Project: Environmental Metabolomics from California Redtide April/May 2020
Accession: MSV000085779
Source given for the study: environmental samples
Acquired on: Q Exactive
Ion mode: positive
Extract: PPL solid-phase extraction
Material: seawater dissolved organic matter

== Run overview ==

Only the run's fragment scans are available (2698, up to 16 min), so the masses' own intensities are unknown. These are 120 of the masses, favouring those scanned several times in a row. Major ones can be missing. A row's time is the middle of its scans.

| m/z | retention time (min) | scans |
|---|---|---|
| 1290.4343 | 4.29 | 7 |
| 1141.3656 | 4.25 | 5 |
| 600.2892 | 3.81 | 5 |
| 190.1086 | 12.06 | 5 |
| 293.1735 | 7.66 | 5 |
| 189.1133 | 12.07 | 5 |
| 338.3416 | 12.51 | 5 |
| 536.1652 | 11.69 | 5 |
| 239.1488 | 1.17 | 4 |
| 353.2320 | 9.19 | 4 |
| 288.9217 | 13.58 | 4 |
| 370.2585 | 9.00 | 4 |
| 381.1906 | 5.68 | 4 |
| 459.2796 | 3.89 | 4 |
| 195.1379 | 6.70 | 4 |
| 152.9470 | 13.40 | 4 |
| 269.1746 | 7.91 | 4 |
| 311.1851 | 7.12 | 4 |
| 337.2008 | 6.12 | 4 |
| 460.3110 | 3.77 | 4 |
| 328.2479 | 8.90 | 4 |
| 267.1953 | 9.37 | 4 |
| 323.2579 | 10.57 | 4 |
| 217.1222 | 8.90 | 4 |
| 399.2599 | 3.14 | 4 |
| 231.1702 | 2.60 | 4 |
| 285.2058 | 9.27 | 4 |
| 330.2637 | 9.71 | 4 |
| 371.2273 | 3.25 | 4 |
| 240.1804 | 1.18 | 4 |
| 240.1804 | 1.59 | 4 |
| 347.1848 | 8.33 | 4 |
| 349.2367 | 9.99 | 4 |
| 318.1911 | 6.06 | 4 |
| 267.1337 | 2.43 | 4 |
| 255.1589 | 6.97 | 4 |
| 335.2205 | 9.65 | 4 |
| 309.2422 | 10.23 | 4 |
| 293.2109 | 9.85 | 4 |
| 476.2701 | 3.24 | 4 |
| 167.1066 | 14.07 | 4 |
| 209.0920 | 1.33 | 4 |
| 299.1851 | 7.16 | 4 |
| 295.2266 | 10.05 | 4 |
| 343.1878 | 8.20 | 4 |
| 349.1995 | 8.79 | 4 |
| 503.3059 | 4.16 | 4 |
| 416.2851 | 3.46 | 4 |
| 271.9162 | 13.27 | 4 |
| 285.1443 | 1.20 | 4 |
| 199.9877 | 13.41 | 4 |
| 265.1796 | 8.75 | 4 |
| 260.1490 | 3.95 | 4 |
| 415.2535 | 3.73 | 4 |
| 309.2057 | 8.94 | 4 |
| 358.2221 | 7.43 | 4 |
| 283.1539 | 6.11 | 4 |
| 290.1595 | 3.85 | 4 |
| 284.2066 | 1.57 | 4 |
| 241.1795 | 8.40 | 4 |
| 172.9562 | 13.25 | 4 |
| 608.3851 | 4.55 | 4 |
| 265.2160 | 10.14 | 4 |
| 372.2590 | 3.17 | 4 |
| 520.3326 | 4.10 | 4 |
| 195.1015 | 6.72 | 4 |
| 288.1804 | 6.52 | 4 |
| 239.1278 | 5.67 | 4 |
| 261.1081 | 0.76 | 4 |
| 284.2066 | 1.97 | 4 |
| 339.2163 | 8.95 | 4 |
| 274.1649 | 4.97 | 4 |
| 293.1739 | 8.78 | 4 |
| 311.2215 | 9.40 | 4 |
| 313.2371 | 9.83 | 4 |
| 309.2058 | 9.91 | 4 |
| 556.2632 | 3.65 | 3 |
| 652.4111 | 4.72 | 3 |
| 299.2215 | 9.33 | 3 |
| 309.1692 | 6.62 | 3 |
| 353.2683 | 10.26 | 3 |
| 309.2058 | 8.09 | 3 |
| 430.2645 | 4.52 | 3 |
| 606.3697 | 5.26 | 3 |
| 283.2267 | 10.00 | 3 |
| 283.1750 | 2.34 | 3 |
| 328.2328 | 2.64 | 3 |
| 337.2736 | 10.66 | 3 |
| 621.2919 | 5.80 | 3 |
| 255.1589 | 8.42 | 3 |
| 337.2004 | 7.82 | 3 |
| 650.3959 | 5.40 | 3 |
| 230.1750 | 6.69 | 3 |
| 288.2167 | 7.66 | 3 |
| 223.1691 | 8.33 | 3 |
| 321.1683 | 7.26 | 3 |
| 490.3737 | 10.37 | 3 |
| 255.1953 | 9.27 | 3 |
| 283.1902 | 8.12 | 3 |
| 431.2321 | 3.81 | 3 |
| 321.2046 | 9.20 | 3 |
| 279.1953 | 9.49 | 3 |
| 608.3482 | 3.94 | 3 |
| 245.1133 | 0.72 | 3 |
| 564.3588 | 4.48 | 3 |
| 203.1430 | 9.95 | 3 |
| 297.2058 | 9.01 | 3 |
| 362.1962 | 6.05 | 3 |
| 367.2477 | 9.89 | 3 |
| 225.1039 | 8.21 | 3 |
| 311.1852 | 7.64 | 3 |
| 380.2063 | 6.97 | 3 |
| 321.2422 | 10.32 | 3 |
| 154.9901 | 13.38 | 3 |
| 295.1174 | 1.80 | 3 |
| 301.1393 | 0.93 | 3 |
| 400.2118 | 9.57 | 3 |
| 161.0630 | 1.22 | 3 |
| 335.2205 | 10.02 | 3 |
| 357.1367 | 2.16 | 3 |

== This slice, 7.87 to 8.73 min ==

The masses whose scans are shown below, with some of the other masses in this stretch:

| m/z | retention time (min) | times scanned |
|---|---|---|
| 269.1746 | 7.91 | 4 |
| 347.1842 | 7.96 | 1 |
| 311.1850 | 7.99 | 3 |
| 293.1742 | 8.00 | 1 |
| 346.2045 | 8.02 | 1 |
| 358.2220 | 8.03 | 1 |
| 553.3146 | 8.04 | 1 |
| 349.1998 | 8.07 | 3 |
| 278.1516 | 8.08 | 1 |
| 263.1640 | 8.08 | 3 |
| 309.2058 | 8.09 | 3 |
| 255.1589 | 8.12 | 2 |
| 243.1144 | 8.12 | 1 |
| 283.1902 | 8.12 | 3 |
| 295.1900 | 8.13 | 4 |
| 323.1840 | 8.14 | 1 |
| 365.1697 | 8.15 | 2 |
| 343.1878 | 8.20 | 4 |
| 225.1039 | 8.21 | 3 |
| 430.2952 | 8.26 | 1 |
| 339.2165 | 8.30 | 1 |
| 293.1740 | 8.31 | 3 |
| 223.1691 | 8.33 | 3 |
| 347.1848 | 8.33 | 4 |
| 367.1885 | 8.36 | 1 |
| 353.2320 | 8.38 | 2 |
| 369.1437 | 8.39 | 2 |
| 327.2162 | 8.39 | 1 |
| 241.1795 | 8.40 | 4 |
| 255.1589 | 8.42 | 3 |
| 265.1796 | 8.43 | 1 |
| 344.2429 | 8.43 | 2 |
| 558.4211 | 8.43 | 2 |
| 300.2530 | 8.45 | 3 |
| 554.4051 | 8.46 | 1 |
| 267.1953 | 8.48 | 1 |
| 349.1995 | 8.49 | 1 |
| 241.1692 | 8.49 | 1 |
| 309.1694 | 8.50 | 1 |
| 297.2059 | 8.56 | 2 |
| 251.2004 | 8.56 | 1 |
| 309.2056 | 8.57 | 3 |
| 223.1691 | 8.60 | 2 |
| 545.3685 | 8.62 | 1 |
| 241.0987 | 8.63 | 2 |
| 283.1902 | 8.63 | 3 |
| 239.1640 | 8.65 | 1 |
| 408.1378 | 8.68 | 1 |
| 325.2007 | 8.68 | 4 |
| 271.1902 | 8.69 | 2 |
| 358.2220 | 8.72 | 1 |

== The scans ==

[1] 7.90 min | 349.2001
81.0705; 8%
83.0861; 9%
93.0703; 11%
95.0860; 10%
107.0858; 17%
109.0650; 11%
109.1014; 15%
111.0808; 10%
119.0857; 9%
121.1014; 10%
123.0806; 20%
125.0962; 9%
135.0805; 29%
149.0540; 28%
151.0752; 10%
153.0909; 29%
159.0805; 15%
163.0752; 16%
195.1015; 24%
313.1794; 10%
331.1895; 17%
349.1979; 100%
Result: Neutral losses: H2O to 331.1895, 2 H2O to 313.1794. By mass alone: 135.0805 C9H11O+, 125.0962 C8H13O+, 119.0857 C9H11+, 111.0808 C7H11O+, 109.1014 C8H13+, 109.0650 C7H9O+, 107.0858 C8H11+, 95.0860 C7H11+, 93.0703 C7H9+, 83.0861 C6H11+.

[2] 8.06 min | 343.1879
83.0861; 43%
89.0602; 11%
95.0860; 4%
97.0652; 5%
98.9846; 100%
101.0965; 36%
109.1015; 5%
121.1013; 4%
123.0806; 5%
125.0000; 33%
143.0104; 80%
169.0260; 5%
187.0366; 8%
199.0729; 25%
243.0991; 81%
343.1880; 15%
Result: [M+H]+ of C14H31O7P; best candidate, uncertain: bis(2-butoxyethyl) 2-hydroxyethyl phosphate, CCCCOCCOP(=O)(OCCO)OCCOCCCC. Confidence 0.63. Class: Organic phosphoric acids and derivatives.
Chance of each structure for C14H31O7P [M+H]+:
bis(2-butoxyethyl) 2-hydroxyethyl phosphate, CCCCOCCOP(=O)(OCCO)OCCOCCCC: 0.63
CCCCOCCOCCOP(=O)(O)OCCOCCCC (in silico): 0.05
none of these: 0.32
Peaks:
343.1880 precursor
243.0991 C8H20O6P+
199.0729 C6H16O5P+
187.0366 C4H12O6P+
169.0260 C4H10O5P+
143.0104 C2H8O5P+
125.0000 C2H6O4P+
109.1015 C8H13+
101.0965 C6H13O+
98.9846 H4O4P+
97.0652 C6H9O+
95.0860 C7H11+
89.0602 C4H9O2+
83.0861 C6H11+

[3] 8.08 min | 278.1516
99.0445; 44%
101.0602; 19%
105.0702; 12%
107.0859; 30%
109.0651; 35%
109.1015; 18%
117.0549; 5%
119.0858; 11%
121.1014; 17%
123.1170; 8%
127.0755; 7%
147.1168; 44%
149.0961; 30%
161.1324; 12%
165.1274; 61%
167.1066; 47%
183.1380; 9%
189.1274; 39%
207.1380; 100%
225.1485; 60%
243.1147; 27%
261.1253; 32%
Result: Best ion formula, uncertain: C13H25ClNO3+. Confidence 0.59.
Peaks:
261.1253 C13H22ClO3+ (loss of NH3)
243.1147 C13H20ClO2+ (loss of H2O + NH3)
183.1380 C11H19O2+ (loss of C2H6ClNO)
167.1066 C10H15O2+
165.1274 C11H17O+
161.1324 C12H17+
149.0961 C10H13O+
127.0755 C7H11O2+
123.1170 C9H15+
119.0858 C9H11+
117.0549 C5H9O3+
109.1015 C8H13+
109.0651 C7H9O+
107.0859 C8H11+
105.0702 C8H9+
101.0602 C5H9O2+
99.0445 C5H7O2+

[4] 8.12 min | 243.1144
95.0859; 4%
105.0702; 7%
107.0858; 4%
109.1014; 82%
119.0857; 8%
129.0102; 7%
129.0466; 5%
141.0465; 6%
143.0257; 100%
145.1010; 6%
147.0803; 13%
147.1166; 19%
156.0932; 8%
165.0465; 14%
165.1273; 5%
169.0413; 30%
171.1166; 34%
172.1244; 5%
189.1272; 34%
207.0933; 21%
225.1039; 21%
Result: Ion C13H20ClO2+, likely [M+H]+ of C13H19ClO2; structure open. Confidence 0.87.
Peaks:
225.1039 C13H18ClO+ (loss of H2O)
207.0933 C13H16Cl+ (loss of 2 H2O)
189.1272 C13H17O+
171.1166 C13H15+
169.0413 C9H10ClO+ (loss of C4H10O)
165.1273 C11H17O+ (loss of C2H3ClO)
165.0465 C10H10Cl+
147.0803 C10H11O+
145.1010 C11H13+
143.0257 C7H8ClO+
141.0465 C8H10Cl+
129.0466 C7H10Cl+
129.0102 C6H6ClO+
119.0857 C9H11+
109.1014 C8H13+
107.0858 C8H11+
105.0702 C8H9+
95.0859 C7H11+

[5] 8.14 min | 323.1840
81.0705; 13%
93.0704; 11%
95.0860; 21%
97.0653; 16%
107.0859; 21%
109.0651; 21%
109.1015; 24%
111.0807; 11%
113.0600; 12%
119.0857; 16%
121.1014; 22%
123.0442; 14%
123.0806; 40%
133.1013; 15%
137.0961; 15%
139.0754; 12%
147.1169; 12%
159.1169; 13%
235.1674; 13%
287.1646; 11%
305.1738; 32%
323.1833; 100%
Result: Candidate ion formulas, none certain: C17H24N4NaO+ 0.09. Neutral losses: H2O to 305.1738, 2 H2O to 287.1646. By mass alone: 159.1169 C12H15+, 123.0442 C7H7O2+, 119.0857 C9H11+, 113.0600 C6H9O2+, 111.0807 C7H11O+, 109.1015 C8H13+, 109.0651 C7H9O+, 107.0859 C8H11+, 97.0653 C6H9O+, 95.0860 C7H11+, 93.0704 C7H9+.

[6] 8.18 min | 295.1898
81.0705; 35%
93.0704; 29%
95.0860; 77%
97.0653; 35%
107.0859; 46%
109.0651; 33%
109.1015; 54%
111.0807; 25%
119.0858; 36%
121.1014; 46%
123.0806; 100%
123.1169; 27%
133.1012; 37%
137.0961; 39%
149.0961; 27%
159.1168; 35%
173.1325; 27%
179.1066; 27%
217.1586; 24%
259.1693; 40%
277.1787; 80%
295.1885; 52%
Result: Neutral losses: H2O to 277.1787, 2 H2O to 259.1693. By mass alone: 173.1325 C13H17+, 159.1168 C12H15+, 149.0961 C10H13O+, 123.1169 C9H15+, 119.0858 C9H11+, 111.0807 C7H11O+, 109.1015 C8H13+, 109.0651 C7H9O+, 107.0859 C8H11+, 97.0653 C6H9O+, 95.0860 C7H11+, 93.0704 C7H9+.

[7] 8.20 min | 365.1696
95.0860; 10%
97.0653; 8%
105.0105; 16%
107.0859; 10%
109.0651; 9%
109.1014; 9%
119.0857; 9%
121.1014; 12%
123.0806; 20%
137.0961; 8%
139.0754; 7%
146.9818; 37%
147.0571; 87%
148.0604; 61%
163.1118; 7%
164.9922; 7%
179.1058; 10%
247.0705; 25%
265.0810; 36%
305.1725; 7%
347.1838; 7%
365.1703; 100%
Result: Elutes with scan 2, and together they fit one molecule, C14H31O7P, as [M+H]+ there and [M+Na]+ here. That would make the ion C14H31NaO7P+.
Chance of each structure for C14H31O7P [M+Na]+:
bis(2-butoxyethyl) 2-hydroxyethyl phosphate, CCCCOCCOP(=O)(OCCO)OCCOCCCC: 0.15
none of these: 0.85
Peaks:
365.1703 precursor
265.0810 C8H19NaO6P+
247.0705 C8H17NaO5P+
164.9922 C2H7NaO5P+
163.1118 C11H15O+
146.9818 C2H5NaO4P+
139.0754 C8H11O2+
119.0857 C9H11+
109.1014 C8H13+
109.0651 C7H9O+
107.0859 C8H11+
97.0653 C6H9O+
95.0860 C7H11+

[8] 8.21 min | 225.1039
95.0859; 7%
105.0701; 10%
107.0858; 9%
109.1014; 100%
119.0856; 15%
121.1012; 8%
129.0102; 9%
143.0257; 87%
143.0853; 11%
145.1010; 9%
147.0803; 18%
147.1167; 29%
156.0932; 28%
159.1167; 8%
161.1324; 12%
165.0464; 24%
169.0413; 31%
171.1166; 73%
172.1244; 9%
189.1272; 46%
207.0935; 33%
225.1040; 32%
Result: Ion C13H18ClO+, likely [M+H]+ of C13H17ClO; structure open. Confidence 0.79.
Peaks:
225.1040 precursor
207.0935 C13H16Cl+ (loss of H2O)
189.1272 C13H17O+ (loss of HCl)
171.1166 C13H15+
169.0413 C9H10ClO+ (loss of C4H8)
165.0464 C10H10Cl+ (loss of C3H8O)
161.1324 C12H17+ (loss of CHClO)
159.1167 C12H15+ (loss of CH3ClO)
147.0803 C10H11O+ (loss of C3H7Cl)
145.1010 C11H13+ (loss of C2H5ClO)
143.0853 C11H11+
143.0257 C7H8ClO+ (loss of C6H10)
129.0102 C6H6ClO+ (loss of C7H12)
119.0856 C9H11+
109.1014 C8H13+
107.0858 C8H11+
105.0701 C8H9+
95.0859 C7H11+

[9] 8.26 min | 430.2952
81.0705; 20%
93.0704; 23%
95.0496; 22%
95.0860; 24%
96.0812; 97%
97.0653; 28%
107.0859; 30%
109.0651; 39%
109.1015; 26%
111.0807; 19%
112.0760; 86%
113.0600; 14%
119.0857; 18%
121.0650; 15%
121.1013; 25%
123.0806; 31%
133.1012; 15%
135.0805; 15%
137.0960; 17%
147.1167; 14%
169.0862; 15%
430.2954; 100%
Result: Ion formula C26H40NO4+; adduct and structure open. Confidence 1.00.
Peaks:
430.2954 precursor
169.0862 C9H13O3+
135.0805 C9H11O+
121.0650 C8H9O+
119.0857 C9H11+
113.0600 C6H9O2+
112.0760 C6H10NO+
111.0807 C7H11O+
109.1015 C8H13+
109.0651 C7H9O+
107.0859 C8H11+
97.0653 C6H9O+
96.0812 C6H10N+
95.0860 C7H11+
95.0496 C6H7O+
93.0704 C7H9+
81.0705 C6H9+

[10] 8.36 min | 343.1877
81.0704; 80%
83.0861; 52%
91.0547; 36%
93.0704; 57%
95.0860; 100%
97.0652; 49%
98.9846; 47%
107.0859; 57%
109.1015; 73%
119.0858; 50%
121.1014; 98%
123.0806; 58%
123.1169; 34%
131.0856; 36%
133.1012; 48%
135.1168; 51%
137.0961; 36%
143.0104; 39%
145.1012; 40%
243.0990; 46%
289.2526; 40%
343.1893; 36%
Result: Best ion formula, uncertain: C14H32O7P+. This scan alone may not settle the call. Confidence 0.72.
Chance of each structure for C14H31O7P [M+H]+:
bis(2-butoxyethyl) 2-hydroxyethyl phosphate, CCCCOCCOP(=O)(OCCO)OCCOCCCC: 0.28
none of these: 0.72
Peaks:
343.1893 precursor
243.0990 C8H20O6P+
145.1012 C11H13+
143.0104 C2H8O5P+
131.0856 C10H11+
123.1169 C9H15+
119.0858 C9H11+
109.1015 C8H13+
107.0859 C8H11+
98.9846 H4O4P+
97.0652 C6H9O+
95.0860 C7H11+
93.0704 C7H9+
91.0547 C7H7+
83.0861 C6H11+
81.0704 C6H9+

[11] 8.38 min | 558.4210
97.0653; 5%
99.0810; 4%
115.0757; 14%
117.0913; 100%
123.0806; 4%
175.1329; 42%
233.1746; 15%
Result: [M+NH4]+ of C27H56O10; best candidate, uncertain: PPG (9), CC(O)COC(C)COC(C)COC(C)COC(C)COC(C)COC(C)COC(C)COC(C)CO. Confidence 0.65. Class: Organooxygen compounds.
Chance of each structure for C27H56O10 [M+NH4]+:
PPG (9), CC(O)COC(C)COC(C)COC(C)COC(C)COC(C)COC(C)COC(C)COC(C)CO: 0.65
none of these: 0.35
Peaks:
233.1746 C12H25O4+
175.1329 C9H19O3+
117.0913 C6H13O2+
115.0757 C6H11O2+
99.0810 C6H11O+
97.0653 C6H9O+

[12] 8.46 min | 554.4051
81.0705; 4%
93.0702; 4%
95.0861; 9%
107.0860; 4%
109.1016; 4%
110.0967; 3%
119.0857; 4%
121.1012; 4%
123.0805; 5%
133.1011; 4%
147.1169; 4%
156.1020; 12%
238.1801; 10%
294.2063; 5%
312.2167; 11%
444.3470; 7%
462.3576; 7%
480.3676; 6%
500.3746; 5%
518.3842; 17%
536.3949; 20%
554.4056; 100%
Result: Ion C31H56NO7+, likely [M+H]+ of C31H55NO7; structure open. Confidence 0.88.
Peaks:
554.4056 precursor
536.3949 C31H54NO6+ (loss of H2O)
518.3842 C31H52NO5+ (loss of 2 H2O)
500.3746 C31H50NO4+ (loss of 3 H2O)
480.3676 C28H50NO5+ (loss of C3H6O2)
462.3576 C28H48NO4+ (loss of C3H8O3)
444.3470 C28H46NO3+
312.2167 C17H30NO4+
294.2063 C17H28NO3+
238.1801 C14H24NO2+
156.1020 C8H14NO2+
119.0857 C9H11+
110.0967 C7H12N+
109.1016 C8H13+
107.0860 C8H11+
95.0861 C7H11+
93.0702 C7H9+
81.0705 C6H9+

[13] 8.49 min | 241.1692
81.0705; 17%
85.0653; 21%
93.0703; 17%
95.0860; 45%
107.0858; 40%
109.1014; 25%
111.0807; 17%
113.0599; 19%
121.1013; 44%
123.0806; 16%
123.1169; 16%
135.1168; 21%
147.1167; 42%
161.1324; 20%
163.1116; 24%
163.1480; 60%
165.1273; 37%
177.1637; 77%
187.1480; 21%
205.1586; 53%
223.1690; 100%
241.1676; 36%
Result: By mass alone: 163.1480 C12H19+, 161.1324 C12H17+, 123.1169 C9H15+, 109.1014 C8H13+, 107.0858 C8H11+, 95.0860 C7H11+, 93.0703 C7H9+, 81.0705 C6H9+.

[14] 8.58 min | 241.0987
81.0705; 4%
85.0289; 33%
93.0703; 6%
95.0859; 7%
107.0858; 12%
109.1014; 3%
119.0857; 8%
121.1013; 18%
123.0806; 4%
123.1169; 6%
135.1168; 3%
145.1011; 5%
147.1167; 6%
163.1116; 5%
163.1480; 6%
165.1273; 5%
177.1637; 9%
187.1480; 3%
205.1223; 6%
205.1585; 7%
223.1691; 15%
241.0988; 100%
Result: Neutral losses: HCl to 205.1223. By mass alone: 165.1273 C11H17O+, 163.1116 C11H15O+, 145.1011 C11H13+, 123.1169 C9H15+, 119.0857 C9H11+, 109.1014 C8H13+, 107.0858 C8H11+, 95.0859 C7H11+, 93.0703 C7H9+, 85.0289 C4H5O2+, 81.0705 C6H9+.

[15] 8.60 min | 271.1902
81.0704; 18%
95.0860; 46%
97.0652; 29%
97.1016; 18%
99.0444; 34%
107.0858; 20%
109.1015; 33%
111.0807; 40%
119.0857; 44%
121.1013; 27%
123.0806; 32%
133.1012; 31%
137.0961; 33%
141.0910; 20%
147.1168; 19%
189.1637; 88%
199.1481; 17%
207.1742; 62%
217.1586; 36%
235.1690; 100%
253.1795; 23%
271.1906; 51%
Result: Ion C15H27O4+, likely [M+H]+ of C15H26O4; structure open. Confidence 0.83. Class: Fatty Acyls.
Peaks:
271.1906 precursor
253.1795 C15H25O3+ (loss of H2O)
235.1690 C15H23O2+ (loss of 2 H2O)
217.1586 C15H21O+ (loss of 3 H2O)
207.1742 C14H23O+ (loss of CH2O2 + H2O)
199.1481 C15H19+
189.1637 C14H21+
141.0910 C8H13O2+
119.0857 C9H11+
111.0807 C7H11O+
109.1015 C8H13+
107.0858 C8H11+
99.0444 C5H7O2+
97.1016 C7H13+
97.0652 C6H9O+
95.0860 C7H11+
81.0704 C6H9+

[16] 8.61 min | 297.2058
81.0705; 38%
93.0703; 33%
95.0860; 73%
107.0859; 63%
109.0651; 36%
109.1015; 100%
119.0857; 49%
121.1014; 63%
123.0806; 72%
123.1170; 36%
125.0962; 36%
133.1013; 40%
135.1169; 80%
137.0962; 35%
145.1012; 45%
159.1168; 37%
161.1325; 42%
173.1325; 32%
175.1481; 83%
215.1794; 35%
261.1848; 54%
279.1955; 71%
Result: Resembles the [M+H-H2O]+ spectrum of Dihydroartemisinin (CC1CCC2C(C)C(O)OC3OC4(C)CCC1C32OO4, m/z 267.1591); the precursor differs by +C2H6. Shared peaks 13, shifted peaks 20. Ion formula C17H29O4+. The formula is firmer than the structure.
Peaks:
279.1955 C17H27O3+ (loss of H2O)
261.1848 C17H25O2+ (loss of 2 H2O)
215.1794 C16H23+
175.1481 C13H19+
161.1325 C12H17+
145.1012 C11H13+
125.0962 C8H13O+
123.1170 C9H15+
119.0857 C9H11+
109.1015 C8H13+
109.0651 C7H9O+
107.0859 C8H11+
95.0860 C7H11+
93.0703 C7H9+
81.0705 C6H9+

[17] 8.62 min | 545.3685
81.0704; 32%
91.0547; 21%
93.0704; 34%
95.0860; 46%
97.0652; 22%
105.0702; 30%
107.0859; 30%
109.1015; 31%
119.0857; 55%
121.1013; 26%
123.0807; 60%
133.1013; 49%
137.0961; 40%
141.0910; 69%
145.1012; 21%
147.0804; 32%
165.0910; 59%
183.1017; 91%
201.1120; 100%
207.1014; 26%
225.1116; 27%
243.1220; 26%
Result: Candidate ion formulas, none certain: C29H53O9+ 0.86. Top candidate: [M+H]+ of C29H52O9. Under C29H53O9+: fragment formulas: 243.1220 C12H19O5+, 225.1116 C12H17O4+, 207.1014 C12H15O3+, 201.1120 C10H17O4+, 183.1017 C10H15O3+, 165.0910 C10H13O2+, 147.0804 C10H11O+, 145.1012 C11H13+, 141.0910 C8H13O2+, 119.0857 C9H11+, 109.1015 C8H13+, 107.0859 C8H11+, 105.0702 C8H9+, 97.0652 C6H9O+, 95.0860 C7H11+, 93.0704 C7H9+, 91.0547 C7H7+, 81.0704 C6H9+.

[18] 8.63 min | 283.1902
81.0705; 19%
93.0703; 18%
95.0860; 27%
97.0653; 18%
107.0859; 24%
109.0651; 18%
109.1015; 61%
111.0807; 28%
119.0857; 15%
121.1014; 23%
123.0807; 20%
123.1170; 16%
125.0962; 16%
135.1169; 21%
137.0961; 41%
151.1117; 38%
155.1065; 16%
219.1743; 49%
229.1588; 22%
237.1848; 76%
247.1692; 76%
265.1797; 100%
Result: Ion formula C16H27O4+; adduct and structure open. Confidence 1.00.
Peaks:
265.1797 C16H25O3+ (loss of H2O)
247.1692 C16H23O2+ (loss of 2 H2O)
237.1848 C15H25O2+ (loss of CH2O2)
229.1588 C16H21O+ (loss of 3 H2O)
219.1743 C15H23O+ (loss of CH2O2 + H2O)
155.1065 C9H15O2+
151.1117 C10H15O+
125.0962 C8H13O+
123.1170 C9H15+
119.0857 C9H11+
111.0807 C7H11O+
109.1015 C8H13+
109.0651 C7H9O+
107.0859 C8H11+
97.0653 C6H9O+
95.0860 C7H11+
93.0703 C7H9+
81.0705 C6H9+

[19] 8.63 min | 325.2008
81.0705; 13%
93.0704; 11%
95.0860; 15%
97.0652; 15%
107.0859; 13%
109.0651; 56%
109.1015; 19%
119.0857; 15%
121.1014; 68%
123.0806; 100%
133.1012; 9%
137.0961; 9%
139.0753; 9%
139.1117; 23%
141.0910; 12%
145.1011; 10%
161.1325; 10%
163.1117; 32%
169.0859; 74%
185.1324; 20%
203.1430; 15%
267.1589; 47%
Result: Ion formula C18H29O5+; adduct and structure open. Confidence 0.99.
Peaks:
267.1589 C15H23O4+ (loss of C3H6O)
203.1430 C14H19O+
169.0859 C9H13O3+
163.1117 C11H15O+
161.1325 C12H17+
145.1011 C11H13+
141.0910 C8H13O2+
139.1117 C9H15O+
139.0753 C8H11O2+
119.0857 C9H11+
109.1015 C8H13+
109.0651 C7H9O+
107.0859 C8H11+
97.0652 C6H9O+
95.0860 C7H11+
93.0704 C7H9+
81.0705 C6H9+

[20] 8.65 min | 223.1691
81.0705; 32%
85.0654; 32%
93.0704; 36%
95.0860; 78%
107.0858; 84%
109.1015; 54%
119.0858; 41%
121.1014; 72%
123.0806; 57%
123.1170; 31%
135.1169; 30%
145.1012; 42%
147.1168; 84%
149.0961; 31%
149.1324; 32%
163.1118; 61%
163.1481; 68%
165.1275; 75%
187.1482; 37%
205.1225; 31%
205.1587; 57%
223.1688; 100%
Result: Ion formula C14H23O2+; adduct and structure open. Confidence 1.00.
Peaks:
223.1688 precursor
205.1587 C14H21O+ (loss of H2O)
187.1482 C14H19+ (loss of 2 H2O)
165.1275 C11H17O+ (loss of C3H6O)
163.1481 C12H19+ (loss of C2H4O2)
163.1118 C11H15O+ (loss of C3H8O)
149.1324 C11H17+ (loss of C3H6O2)
149.0961 C10H13O+ (loss of C4H10O)
145.1012 C11H13+
123.1170 C9H15+
119.0858 C9H11+
109.1015 C8H13+
107.0858 C8H11+
95.0860 C7H11+
93.0704 C7H9+
85.0654 C5H9O+
81.0705 C6H9+

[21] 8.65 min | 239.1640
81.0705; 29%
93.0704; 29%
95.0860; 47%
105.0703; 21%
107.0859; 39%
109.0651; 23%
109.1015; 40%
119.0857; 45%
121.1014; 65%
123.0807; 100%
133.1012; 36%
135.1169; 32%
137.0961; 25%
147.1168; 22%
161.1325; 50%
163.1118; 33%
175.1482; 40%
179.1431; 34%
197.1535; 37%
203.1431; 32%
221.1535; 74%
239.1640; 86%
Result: Ion formula C14H23O3+; adduct and structure open. Confidence 1.00.
Peaks:
239.1640 precursor
221.1535 C14H21O2+ (loss of H2O)
203.1431 C14H19O+ (loss of 2 H2O)
197.1535 C12H21O2+ (loss of C2H2O)
179.1431 C12H19O+ (loss of C2H4O2)
175.1482 C13H19+ (loss of CH2O2 + H2O)
163.1118 C11H15O+ (loss of C3H8O2)
161.1325 C12H17+ (loss of C2H6O3)
119.0857 C9H11+
109.1015 C8H13+
109.0651 C7H9O+
107.0859 C8H11+
105.0703 C8H9+
95.0860 C7H11+
93.0704 C7H9+
81.0705 C6H9+

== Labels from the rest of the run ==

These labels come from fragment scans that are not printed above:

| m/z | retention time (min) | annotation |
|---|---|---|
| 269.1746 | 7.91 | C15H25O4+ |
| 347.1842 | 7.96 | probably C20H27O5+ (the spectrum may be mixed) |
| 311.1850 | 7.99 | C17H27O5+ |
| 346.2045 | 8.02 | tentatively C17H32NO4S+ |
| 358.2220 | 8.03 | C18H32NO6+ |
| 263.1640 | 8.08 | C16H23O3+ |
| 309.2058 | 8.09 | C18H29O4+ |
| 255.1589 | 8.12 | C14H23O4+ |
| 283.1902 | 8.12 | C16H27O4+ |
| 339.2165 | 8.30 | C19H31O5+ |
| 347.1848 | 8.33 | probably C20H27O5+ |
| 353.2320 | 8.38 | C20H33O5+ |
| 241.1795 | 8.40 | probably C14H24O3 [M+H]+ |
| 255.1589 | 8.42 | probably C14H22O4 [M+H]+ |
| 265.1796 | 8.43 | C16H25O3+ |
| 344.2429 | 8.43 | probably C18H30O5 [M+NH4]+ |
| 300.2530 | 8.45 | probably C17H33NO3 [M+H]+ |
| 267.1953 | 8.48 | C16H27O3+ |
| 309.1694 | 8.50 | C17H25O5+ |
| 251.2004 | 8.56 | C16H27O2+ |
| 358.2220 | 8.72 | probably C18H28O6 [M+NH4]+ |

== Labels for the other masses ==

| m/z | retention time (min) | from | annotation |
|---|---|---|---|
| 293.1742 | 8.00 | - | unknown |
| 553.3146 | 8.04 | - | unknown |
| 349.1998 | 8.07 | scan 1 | unknown |
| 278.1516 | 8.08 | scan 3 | tentatively C13H25ClNO3+ |
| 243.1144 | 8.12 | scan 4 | probably C13H19ClO2 [M+H]+ |
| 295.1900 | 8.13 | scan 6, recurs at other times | unknown (perhaps background, or a peak's tail) |
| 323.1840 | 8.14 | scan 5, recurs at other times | unknown (perhaps background, or a peak's tail) |
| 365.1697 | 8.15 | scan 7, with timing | probably [M+Na]+ of the molecule that gives 343.1878 (tentatively bis(2-butoxyethyl) 2-hydroxyethyl phosphate), usually a lab contaminant |
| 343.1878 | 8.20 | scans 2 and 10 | tentatively bis(2-butoxyethyl) 2-hydroxyethyl phosphate, C14H31O7P [M+H]+, usually a lab contaminant |
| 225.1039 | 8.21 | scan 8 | probably C13H17ClO [M+H]+ |
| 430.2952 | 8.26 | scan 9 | C26H40NO4+ |
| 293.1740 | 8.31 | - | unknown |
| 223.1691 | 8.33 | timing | probably [M+H-H2O]+ of the molecule that gives 241.1795 (C14H24O3) |
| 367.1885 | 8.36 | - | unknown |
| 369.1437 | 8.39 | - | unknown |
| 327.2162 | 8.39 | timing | probably [M+H]+ of the molecule that gives 344.2429 (C18H30O5) |
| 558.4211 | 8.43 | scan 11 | tentatively PPG (9), C27H56O10 [M+NH4]+, usually a lab contaminant |
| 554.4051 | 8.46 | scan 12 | probably C31H55NO7 [M+H]+ |
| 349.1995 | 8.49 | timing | probably [M+Na]+ of the molecule that gives 344.2429 (C18H30O5) |
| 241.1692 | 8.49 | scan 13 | unknown |
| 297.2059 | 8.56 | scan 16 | C17H29O4+ |
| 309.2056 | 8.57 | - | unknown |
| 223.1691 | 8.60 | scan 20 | C14H23O2+ |
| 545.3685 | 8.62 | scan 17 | unknown |
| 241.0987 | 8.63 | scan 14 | unknown |
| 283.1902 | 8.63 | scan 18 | C16H27O4+ |
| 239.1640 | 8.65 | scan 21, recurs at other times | C14H23O3+ (perhaps background, or a peak's tail) |
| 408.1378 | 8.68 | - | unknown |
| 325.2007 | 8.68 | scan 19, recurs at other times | C18H29O5+ (perhaps background, or a peak's tail) |
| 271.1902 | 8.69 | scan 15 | probably C15H26O4 [M+H]+ |

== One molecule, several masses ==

- At 8.20 min, 2 masses probably come from one molecule, tentatively bis(2-butoxyethyl) 2-hydroxyethyl phosphate (C14H31O7P), usually a lab contaminant: 343.1878 [M+H]+ and 365.1697 [M+Na]+.
- At 8.40 min, 2 masses probably come from one molecule, C14H24O3: 241.1795 [M+H]+ and 223.1691 [M+H-H2O]+.
- At 8.43 min, 3 masses probably come from one molecule, C18H30O5: 344.2429 [M+NH4]+, 327.2162 [M+H]+ and 349.1995 [M+Na]+.